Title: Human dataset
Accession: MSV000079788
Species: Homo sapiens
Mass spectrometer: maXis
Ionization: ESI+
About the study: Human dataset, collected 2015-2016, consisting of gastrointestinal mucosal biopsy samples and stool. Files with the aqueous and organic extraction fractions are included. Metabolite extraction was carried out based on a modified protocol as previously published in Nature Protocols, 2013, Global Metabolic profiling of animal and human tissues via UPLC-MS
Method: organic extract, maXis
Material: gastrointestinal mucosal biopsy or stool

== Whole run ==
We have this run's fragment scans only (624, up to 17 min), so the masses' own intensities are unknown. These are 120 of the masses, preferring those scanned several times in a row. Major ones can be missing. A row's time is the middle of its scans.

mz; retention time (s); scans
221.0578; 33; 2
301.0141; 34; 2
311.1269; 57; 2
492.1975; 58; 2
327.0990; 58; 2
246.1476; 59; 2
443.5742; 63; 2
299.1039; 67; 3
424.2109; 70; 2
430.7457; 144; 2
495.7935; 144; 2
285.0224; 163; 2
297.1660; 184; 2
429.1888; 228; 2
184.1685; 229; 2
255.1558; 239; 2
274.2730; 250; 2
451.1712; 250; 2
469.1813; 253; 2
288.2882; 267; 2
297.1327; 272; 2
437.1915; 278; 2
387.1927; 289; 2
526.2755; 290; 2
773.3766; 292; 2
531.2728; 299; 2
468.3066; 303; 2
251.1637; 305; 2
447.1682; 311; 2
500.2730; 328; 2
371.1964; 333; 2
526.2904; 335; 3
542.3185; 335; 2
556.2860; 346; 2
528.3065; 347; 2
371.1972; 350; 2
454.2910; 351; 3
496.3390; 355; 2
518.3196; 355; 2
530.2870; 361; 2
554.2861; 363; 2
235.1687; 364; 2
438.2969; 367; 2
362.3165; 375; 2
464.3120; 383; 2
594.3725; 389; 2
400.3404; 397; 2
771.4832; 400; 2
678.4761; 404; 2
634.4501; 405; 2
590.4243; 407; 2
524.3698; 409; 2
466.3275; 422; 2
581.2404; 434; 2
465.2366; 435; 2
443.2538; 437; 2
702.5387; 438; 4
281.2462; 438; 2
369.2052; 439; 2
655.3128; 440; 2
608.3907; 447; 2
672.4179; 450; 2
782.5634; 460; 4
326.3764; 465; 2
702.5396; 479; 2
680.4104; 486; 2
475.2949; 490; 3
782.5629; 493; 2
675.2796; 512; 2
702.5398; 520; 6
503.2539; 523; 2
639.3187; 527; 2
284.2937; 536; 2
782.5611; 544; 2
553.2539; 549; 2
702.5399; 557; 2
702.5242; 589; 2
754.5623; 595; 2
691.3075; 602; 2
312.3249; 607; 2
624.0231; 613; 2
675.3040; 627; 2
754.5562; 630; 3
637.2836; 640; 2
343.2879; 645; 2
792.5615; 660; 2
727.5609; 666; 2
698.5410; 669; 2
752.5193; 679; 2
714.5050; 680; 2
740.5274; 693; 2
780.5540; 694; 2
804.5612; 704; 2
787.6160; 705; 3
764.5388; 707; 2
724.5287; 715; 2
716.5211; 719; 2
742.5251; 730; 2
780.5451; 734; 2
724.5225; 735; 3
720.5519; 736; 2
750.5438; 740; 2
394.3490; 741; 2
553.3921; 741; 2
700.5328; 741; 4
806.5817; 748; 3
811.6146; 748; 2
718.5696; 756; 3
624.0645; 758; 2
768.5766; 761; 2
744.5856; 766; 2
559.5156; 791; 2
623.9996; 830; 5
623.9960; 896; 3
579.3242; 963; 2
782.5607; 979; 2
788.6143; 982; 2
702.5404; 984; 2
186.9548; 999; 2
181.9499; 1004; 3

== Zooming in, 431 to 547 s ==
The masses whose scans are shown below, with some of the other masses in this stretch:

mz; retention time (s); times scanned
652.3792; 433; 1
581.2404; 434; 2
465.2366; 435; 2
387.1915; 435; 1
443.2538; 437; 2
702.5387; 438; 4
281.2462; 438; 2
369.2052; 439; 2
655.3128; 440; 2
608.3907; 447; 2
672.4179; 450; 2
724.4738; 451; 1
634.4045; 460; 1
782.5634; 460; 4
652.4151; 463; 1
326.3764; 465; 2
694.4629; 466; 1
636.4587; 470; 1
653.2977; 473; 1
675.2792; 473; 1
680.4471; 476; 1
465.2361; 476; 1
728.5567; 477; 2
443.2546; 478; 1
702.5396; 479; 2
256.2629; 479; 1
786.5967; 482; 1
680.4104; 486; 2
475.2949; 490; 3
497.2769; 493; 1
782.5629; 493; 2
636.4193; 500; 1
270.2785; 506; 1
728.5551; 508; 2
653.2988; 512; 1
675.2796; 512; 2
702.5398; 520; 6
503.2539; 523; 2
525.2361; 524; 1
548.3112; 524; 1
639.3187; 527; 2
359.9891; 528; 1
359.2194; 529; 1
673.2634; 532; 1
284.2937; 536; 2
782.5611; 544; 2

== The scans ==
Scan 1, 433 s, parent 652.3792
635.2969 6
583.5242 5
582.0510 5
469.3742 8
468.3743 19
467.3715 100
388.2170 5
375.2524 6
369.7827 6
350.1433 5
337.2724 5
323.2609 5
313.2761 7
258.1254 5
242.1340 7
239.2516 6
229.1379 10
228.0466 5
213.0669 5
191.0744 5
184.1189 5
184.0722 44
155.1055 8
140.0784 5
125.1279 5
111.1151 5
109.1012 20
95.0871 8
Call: Likely the lipid PS 25:1;O (C31H58NO11P, [M+H]+).
Annotated peaks: 467.3715 C28H51O5+; 337.2724 C21H37O3+; 213.0669 C10H14O3P+; 155.1055 C9H15O2+; 111.1151 C8H15+; 109.1012 C8H13+

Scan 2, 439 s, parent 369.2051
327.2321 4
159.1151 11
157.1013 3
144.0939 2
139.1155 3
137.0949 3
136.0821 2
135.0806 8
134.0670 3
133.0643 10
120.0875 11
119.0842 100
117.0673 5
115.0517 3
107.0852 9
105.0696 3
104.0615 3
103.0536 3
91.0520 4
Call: Ion formula C23H29O4+; adduct and structure open. Likely class: Benzene and substituted derivatives.
Annotated peaks: 159.1151 C12H15+; 135.0806 C9H11O+; 133.0643 C9H9O+; 119.0842 C9H11+; 107.0852 C8H11+
Structure candidates for C23H28O4 [M+H]+, most likely first: Cc1ccc(C2OCC3(CO2)COC(c2ccc(C)cc2C)OC3)c(C)c1: 0.06; Cc1cc(C)cc(C2OCC3(CO2)COC(c2cc(C)cc(C)c2)OC3)c1: 0.05; Cc1ccc(C2OCC3(CO2)COC(c2ccc(C)c(C)c2)OC3)cc1C (in silico): 0.05; Cc1ccc(C)c(C2OCC3(CO2)COC(c2cc(C)ccc2C)OC3)c1: 0.04; Cc1cccc(C)c1C1OCC2(CO1)COC(c1c(C)cccc1C)OC2: 0.03; something else: 0.77

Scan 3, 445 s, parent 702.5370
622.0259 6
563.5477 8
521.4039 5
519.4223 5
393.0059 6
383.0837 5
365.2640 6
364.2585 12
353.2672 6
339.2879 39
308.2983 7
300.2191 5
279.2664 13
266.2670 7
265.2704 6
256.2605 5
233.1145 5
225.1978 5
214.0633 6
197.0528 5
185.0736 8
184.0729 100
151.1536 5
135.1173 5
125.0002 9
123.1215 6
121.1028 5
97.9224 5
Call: Best ion formula, uncertain: C39H77NO7P+.
Annotated peaks: 364.2585 C18H39NO4P+; 353.2672 C21H37O4+; 339.2879 C21H39O3+; 279.2664 C19H35O+; 135.1173 C10H15+; 125.0002 C2H6O4P+

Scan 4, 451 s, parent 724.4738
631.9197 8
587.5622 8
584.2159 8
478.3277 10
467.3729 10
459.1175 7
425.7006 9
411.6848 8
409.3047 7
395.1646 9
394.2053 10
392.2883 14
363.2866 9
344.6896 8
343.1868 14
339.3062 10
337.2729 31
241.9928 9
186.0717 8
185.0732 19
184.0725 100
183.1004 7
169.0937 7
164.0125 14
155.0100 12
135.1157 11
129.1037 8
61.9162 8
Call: Ranked ion formulas (unconfirmed): C36H71NO11P+, score 0.12. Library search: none.

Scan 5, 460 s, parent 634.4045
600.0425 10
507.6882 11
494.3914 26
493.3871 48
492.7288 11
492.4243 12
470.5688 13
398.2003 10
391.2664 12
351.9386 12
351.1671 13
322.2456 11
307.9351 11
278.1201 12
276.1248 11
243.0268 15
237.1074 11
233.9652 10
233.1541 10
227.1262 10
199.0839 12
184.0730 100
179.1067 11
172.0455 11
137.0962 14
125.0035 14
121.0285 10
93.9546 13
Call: Best ion formula, uncertain: C32H61NO9P+.
Annotated peaks: 494.3914 C26H57NO5P+; 493.3871 C30H53O5+; 492.4243 C27H58NO6+; 233.1541 C15H21O2+; 227.1262 C12H19O4+; 179.1067 C11H15O2+; 137.0962 C9H13O+; 121.0285 C7H5O2+

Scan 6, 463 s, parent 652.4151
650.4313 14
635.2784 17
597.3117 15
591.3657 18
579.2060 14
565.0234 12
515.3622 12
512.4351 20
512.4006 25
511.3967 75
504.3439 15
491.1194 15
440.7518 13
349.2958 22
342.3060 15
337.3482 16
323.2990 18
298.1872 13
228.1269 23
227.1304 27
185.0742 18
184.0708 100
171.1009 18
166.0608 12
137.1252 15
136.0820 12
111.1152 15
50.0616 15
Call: Best ion formula, uncertain: C32H63NO10P+. Another ion of the same compound would help confirm this.
Annotated peaks: 591.3657 C30H56O9P+ (C2H7NO lost); 511.3967 C30H55O6+; 504.3439 C26H51NO6P+; 349.2958 C19H41O5+; 337.3482 C23H45O+; 298.1872 C12H28NO7+; 171.1009 C9H15O3+; 111.1152 C8H15+

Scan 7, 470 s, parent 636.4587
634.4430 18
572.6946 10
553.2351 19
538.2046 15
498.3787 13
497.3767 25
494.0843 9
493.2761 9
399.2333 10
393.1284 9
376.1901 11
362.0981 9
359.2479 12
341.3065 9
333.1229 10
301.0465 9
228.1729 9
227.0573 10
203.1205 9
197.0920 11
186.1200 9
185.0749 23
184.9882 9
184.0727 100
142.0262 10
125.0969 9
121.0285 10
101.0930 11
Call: phosphatidylcholine; PC 25:0; C33H66NO8P; [M+H]+.
Annotated peaks: 228.1729 C16H22N+; 197.0920 C7H18O4P+; 142.0262 C2H9NO4P+; 125.0969 C8H13O+; 121.0285 C7H5O2+

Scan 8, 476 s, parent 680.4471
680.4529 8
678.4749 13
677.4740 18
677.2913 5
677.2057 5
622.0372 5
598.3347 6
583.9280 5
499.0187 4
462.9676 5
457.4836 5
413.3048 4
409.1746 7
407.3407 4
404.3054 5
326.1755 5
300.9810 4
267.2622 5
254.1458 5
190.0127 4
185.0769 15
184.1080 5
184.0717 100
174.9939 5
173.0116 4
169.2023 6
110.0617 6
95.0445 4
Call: Best ion formula, uncertain: C34H67NO10P+.
Annotated peaks: 680.4529 C34H67NO10P+ (precursor); 326.1755 C20H24NO3+; 184.1080 C6H19NO3P+

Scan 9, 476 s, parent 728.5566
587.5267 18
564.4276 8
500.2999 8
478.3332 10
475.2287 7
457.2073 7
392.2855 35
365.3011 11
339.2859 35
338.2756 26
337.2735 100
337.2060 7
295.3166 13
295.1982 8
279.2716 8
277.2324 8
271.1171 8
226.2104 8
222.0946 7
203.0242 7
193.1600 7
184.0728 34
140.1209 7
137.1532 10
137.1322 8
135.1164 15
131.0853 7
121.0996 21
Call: Ion formula C41H79NO7P+; adduct and structure open. Likely class: Glycerophospholipids.
Annotated peaks: 365.3011 C23H41O3+; 339.2859 C21H39O3+; 337.2735 C21H37O3+; 137.1322 C10H17+; 135.1164 C10H15+; 131.0853 C10H11+; 121.0996 C9H13+

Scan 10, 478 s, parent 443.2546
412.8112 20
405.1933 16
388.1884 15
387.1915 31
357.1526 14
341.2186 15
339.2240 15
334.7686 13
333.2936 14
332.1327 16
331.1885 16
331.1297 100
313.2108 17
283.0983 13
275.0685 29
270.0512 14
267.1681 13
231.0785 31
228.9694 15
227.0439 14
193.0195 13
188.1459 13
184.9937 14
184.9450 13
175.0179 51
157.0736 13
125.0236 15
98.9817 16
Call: Best ion formula, uncertain: C25H35N2O5+. This scan alone may not settle the call.

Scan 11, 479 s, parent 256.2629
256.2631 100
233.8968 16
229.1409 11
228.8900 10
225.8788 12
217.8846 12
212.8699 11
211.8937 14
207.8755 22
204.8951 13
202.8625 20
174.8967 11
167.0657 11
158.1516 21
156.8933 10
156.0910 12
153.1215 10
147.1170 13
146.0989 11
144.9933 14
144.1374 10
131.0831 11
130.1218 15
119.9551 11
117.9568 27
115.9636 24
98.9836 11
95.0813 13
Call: Best ion formula, uncertain: C16H34NO+. This scan alone may not settle the call. Some main peaks are unassigned, so the spectrum may be mixed.

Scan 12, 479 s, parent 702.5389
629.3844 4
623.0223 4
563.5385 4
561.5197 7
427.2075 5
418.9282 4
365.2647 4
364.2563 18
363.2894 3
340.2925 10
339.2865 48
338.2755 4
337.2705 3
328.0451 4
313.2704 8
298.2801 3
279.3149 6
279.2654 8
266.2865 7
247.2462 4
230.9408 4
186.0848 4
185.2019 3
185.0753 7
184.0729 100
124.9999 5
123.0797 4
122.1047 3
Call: Ion formula C39H77NO7P+; adduct and structure open. Likely class: Glycerophospholipids.
Annotated peaks: 563.5385 C37H71O3+; 561.5197 C37H69O3+; 339.2865 C21H39O3+; 313.2704 C19H37O3+; 279.2654 C19H35O+; 124.9999 C2H6O4P+

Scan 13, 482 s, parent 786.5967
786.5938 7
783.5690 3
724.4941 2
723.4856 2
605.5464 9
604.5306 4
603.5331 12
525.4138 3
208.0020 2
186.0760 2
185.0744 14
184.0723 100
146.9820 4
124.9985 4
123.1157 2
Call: Ion formula C44H85NO8P+; adduct and structure open. Likely class: Glycerophospholipids.
Annotated peaks: 786.5938 C44H85NO8P+ (precursor); 605.5464 C39H73O4+; 604.5306 C38H70NO4+; 603.5331 C39H71O4+

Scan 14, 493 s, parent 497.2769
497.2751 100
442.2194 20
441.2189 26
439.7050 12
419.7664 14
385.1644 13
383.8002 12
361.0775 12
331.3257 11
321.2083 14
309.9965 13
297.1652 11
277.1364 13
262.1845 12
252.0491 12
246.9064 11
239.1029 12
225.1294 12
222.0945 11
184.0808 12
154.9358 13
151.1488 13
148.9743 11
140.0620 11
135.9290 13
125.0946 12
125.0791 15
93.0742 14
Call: Ion formula C28H43NaO4P+; adduct and structure open. Another ion of the same compound would help confirm this.

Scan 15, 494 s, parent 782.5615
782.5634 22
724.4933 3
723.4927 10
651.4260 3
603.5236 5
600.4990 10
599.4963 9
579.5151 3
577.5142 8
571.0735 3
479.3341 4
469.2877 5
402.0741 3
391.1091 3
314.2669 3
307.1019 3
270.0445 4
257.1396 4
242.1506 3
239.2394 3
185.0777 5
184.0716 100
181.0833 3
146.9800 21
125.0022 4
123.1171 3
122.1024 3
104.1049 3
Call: Ion formula C42H82NNaO8P+; adduct and structure open. Likely class: Glycerophospholipids.
Annotated peaks: 782.5634 C42H82NNaO8P+ (precursor); 723.4927 C39H73NaO8P+ (C3H9N lost); 469.2877 C22H46O8P+

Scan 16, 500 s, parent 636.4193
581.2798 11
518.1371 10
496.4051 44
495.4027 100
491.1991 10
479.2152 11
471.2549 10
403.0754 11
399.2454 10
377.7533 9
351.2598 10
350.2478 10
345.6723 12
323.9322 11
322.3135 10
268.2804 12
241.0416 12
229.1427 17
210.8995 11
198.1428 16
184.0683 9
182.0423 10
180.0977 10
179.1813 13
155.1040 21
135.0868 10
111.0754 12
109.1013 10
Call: Best ion formula, uncertain: C32H63NO9P+.
Annotated peaks: 495.4027 C30H55O5+; 229.1427 C12H21O4+; 109.1013 C8H13+

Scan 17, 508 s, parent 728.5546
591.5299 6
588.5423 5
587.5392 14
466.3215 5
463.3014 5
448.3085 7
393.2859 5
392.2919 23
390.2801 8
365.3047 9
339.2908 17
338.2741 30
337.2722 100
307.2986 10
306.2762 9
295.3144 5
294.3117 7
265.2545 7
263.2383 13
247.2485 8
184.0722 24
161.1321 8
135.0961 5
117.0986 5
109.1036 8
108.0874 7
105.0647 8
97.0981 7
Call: Ion formula C41H79NO7P+; adduct and structure open. Likely class: Glycerophospholipids.
Annotated peaks: 591.5299 C38H71O4+; 587.5392 C39H71O3+; 390.2801 C27H36NO+; 365.3047 C23H41O3+; 337.2722 C21H37O3+; 307.2986 C21H39O+; 306.2762 C20H36NO+; 263.2383 C18H31O+; 161.1321 C12H17+

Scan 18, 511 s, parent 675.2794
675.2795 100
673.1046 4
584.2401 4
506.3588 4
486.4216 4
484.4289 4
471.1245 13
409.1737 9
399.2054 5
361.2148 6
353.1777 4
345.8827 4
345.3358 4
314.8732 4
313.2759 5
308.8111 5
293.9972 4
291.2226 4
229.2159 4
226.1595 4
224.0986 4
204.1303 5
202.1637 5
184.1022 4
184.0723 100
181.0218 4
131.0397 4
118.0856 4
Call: C32H36FN10O6+ fits the precursor's mass; [M+H]+ of C32H35FN10O6. Structure not assigned.
Annotated peaks: 675.2795 C32H36FN10O6+ (precursor); 118.0856 C5H12NO2+

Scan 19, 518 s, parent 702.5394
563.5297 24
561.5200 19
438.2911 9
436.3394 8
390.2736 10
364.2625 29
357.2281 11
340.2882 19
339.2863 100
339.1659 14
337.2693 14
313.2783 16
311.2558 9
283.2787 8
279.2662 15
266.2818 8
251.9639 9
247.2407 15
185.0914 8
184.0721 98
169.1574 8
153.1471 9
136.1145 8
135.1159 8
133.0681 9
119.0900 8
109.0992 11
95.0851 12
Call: Ion formula C39H77NO7P+; adduct and structure open.
Annotated peaks: 561.5200 C37H69O3+; 436.3394 C26H46NO4+; 390.2736 C20H41NO4P+; 339.2863 C21H39O3+; 311.2558 C19H35O3+; 279.2662 C19H35O+; 266.2818 C18H36N+; 247.2407 C18H31+; 169.1574 C11H21O+; 135.1159 C10H15+; 95.0851 C7H11+

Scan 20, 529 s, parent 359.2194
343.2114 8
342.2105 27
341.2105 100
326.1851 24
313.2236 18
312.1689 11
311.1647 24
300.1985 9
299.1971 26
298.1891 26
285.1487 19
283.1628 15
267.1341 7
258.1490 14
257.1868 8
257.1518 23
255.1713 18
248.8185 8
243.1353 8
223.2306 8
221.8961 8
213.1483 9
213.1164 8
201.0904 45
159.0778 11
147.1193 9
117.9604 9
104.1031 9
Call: Best ion formula, uncertain: C22H31O4+.
Annotated peaks: 341.2105 C22H29O3+ (H2O lost); 311.1647 C20H23O3+; 285.1487 C18H21O3+ (C4H10O lost); 257.1518 C17H21O2+; 243.1353 C16H19O2+; 213.1483 C12H21O3+; 201.0904 C13H13O2+
Structure candidates for C22H30O4 [M+H]+, most likely first: Canrenoic acid, CC12CCC(=O)C=C1C=CC1C2CCC2(C)C1CCC2(O)CCC(=O)O: 0.26; CCCCCc1cc2c(c(O)c1C(=O)O)C1CC(C)=CCC1C(C)(C)O2: 0.08; delta(9)-Tetrahydrocannabinolic acid, CCCCCc1cc2c(c(O)c1C(=O)O)C1C=C(C)CCC1C(C)(C)O2: 0.06; something else: 0.60

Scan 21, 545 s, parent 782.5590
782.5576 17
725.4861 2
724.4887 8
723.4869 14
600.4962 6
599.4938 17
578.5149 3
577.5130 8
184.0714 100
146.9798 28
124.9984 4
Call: Ion formula C42H82NNaO8P+; adduct and structure open. Likely class: Glycerophospholipids.
Annotated peaks: 782.5576 C42H82NNaO8P+ (precursor); 724.4887 C38H72NNaO8P+ (C4H10 lost); 723.4869 C39H73NaO8P+ (C3H9N lost)

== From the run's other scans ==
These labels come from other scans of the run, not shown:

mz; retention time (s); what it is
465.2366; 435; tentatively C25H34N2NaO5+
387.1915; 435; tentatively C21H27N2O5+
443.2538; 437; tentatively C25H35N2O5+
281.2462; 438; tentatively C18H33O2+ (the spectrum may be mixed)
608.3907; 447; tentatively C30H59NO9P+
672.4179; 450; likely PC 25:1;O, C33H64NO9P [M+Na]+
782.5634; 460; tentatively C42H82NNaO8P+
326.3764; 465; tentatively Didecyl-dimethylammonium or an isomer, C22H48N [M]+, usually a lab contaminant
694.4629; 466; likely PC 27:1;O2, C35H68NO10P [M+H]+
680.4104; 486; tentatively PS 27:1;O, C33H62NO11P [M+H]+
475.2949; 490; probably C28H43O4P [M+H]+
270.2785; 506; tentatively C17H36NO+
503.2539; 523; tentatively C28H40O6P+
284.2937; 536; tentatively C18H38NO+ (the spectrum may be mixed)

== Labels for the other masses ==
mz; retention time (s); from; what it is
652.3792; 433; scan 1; likely PS 25:1;O, C31H58NO11P [M+H]+
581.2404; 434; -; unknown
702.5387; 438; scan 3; tentatively C39H77NO7P+
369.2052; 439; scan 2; C23H29O4+
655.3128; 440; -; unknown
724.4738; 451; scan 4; unknown
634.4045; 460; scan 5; tentatively C32H61NO9P+
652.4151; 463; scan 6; tentatively C32H63NO10P+
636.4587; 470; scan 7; PC 25:0, C33H66NO8P [M+H]+
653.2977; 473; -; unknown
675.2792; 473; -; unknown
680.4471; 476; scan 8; tentatively C34H67NO10P+
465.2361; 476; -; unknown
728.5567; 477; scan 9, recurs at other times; C41H79NO7P+ (perhaps background, or a peak's tail)
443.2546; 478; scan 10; tentatively C25H35N2O5+
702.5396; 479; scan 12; C39H77NO7P+
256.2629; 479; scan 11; tentatively C16H34NO+ (the spectrum may be mixed)
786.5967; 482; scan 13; C44H85NO8P+
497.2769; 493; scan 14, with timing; probably [M+Na]+ of the molecule that gives 475.2949 (C28H43O4P)
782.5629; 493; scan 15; C42H82NNaO8P+
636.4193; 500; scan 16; tentatively C32H63NO9P+
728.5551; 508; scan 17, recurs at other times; C41H79NO7P+ (perhaps background, or a peak's tail)
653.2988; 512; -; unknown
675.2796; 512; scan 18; probably C32H35FN10O6 [M+H]+
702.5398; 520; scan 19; C39H77NO7P+
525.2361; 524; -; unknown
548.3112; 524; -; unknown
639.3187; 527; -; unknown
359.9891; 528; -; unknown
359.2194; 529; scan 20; tentatively C22H31O4+
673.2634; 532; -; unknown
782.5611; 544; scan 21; C42H82NNaO8P+

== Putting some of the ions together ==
- At 490 s, 2 masses probably come from one molecule, C28H43O4P: 475.2949 [M+H]+ and 497.2769 [M+Na]+.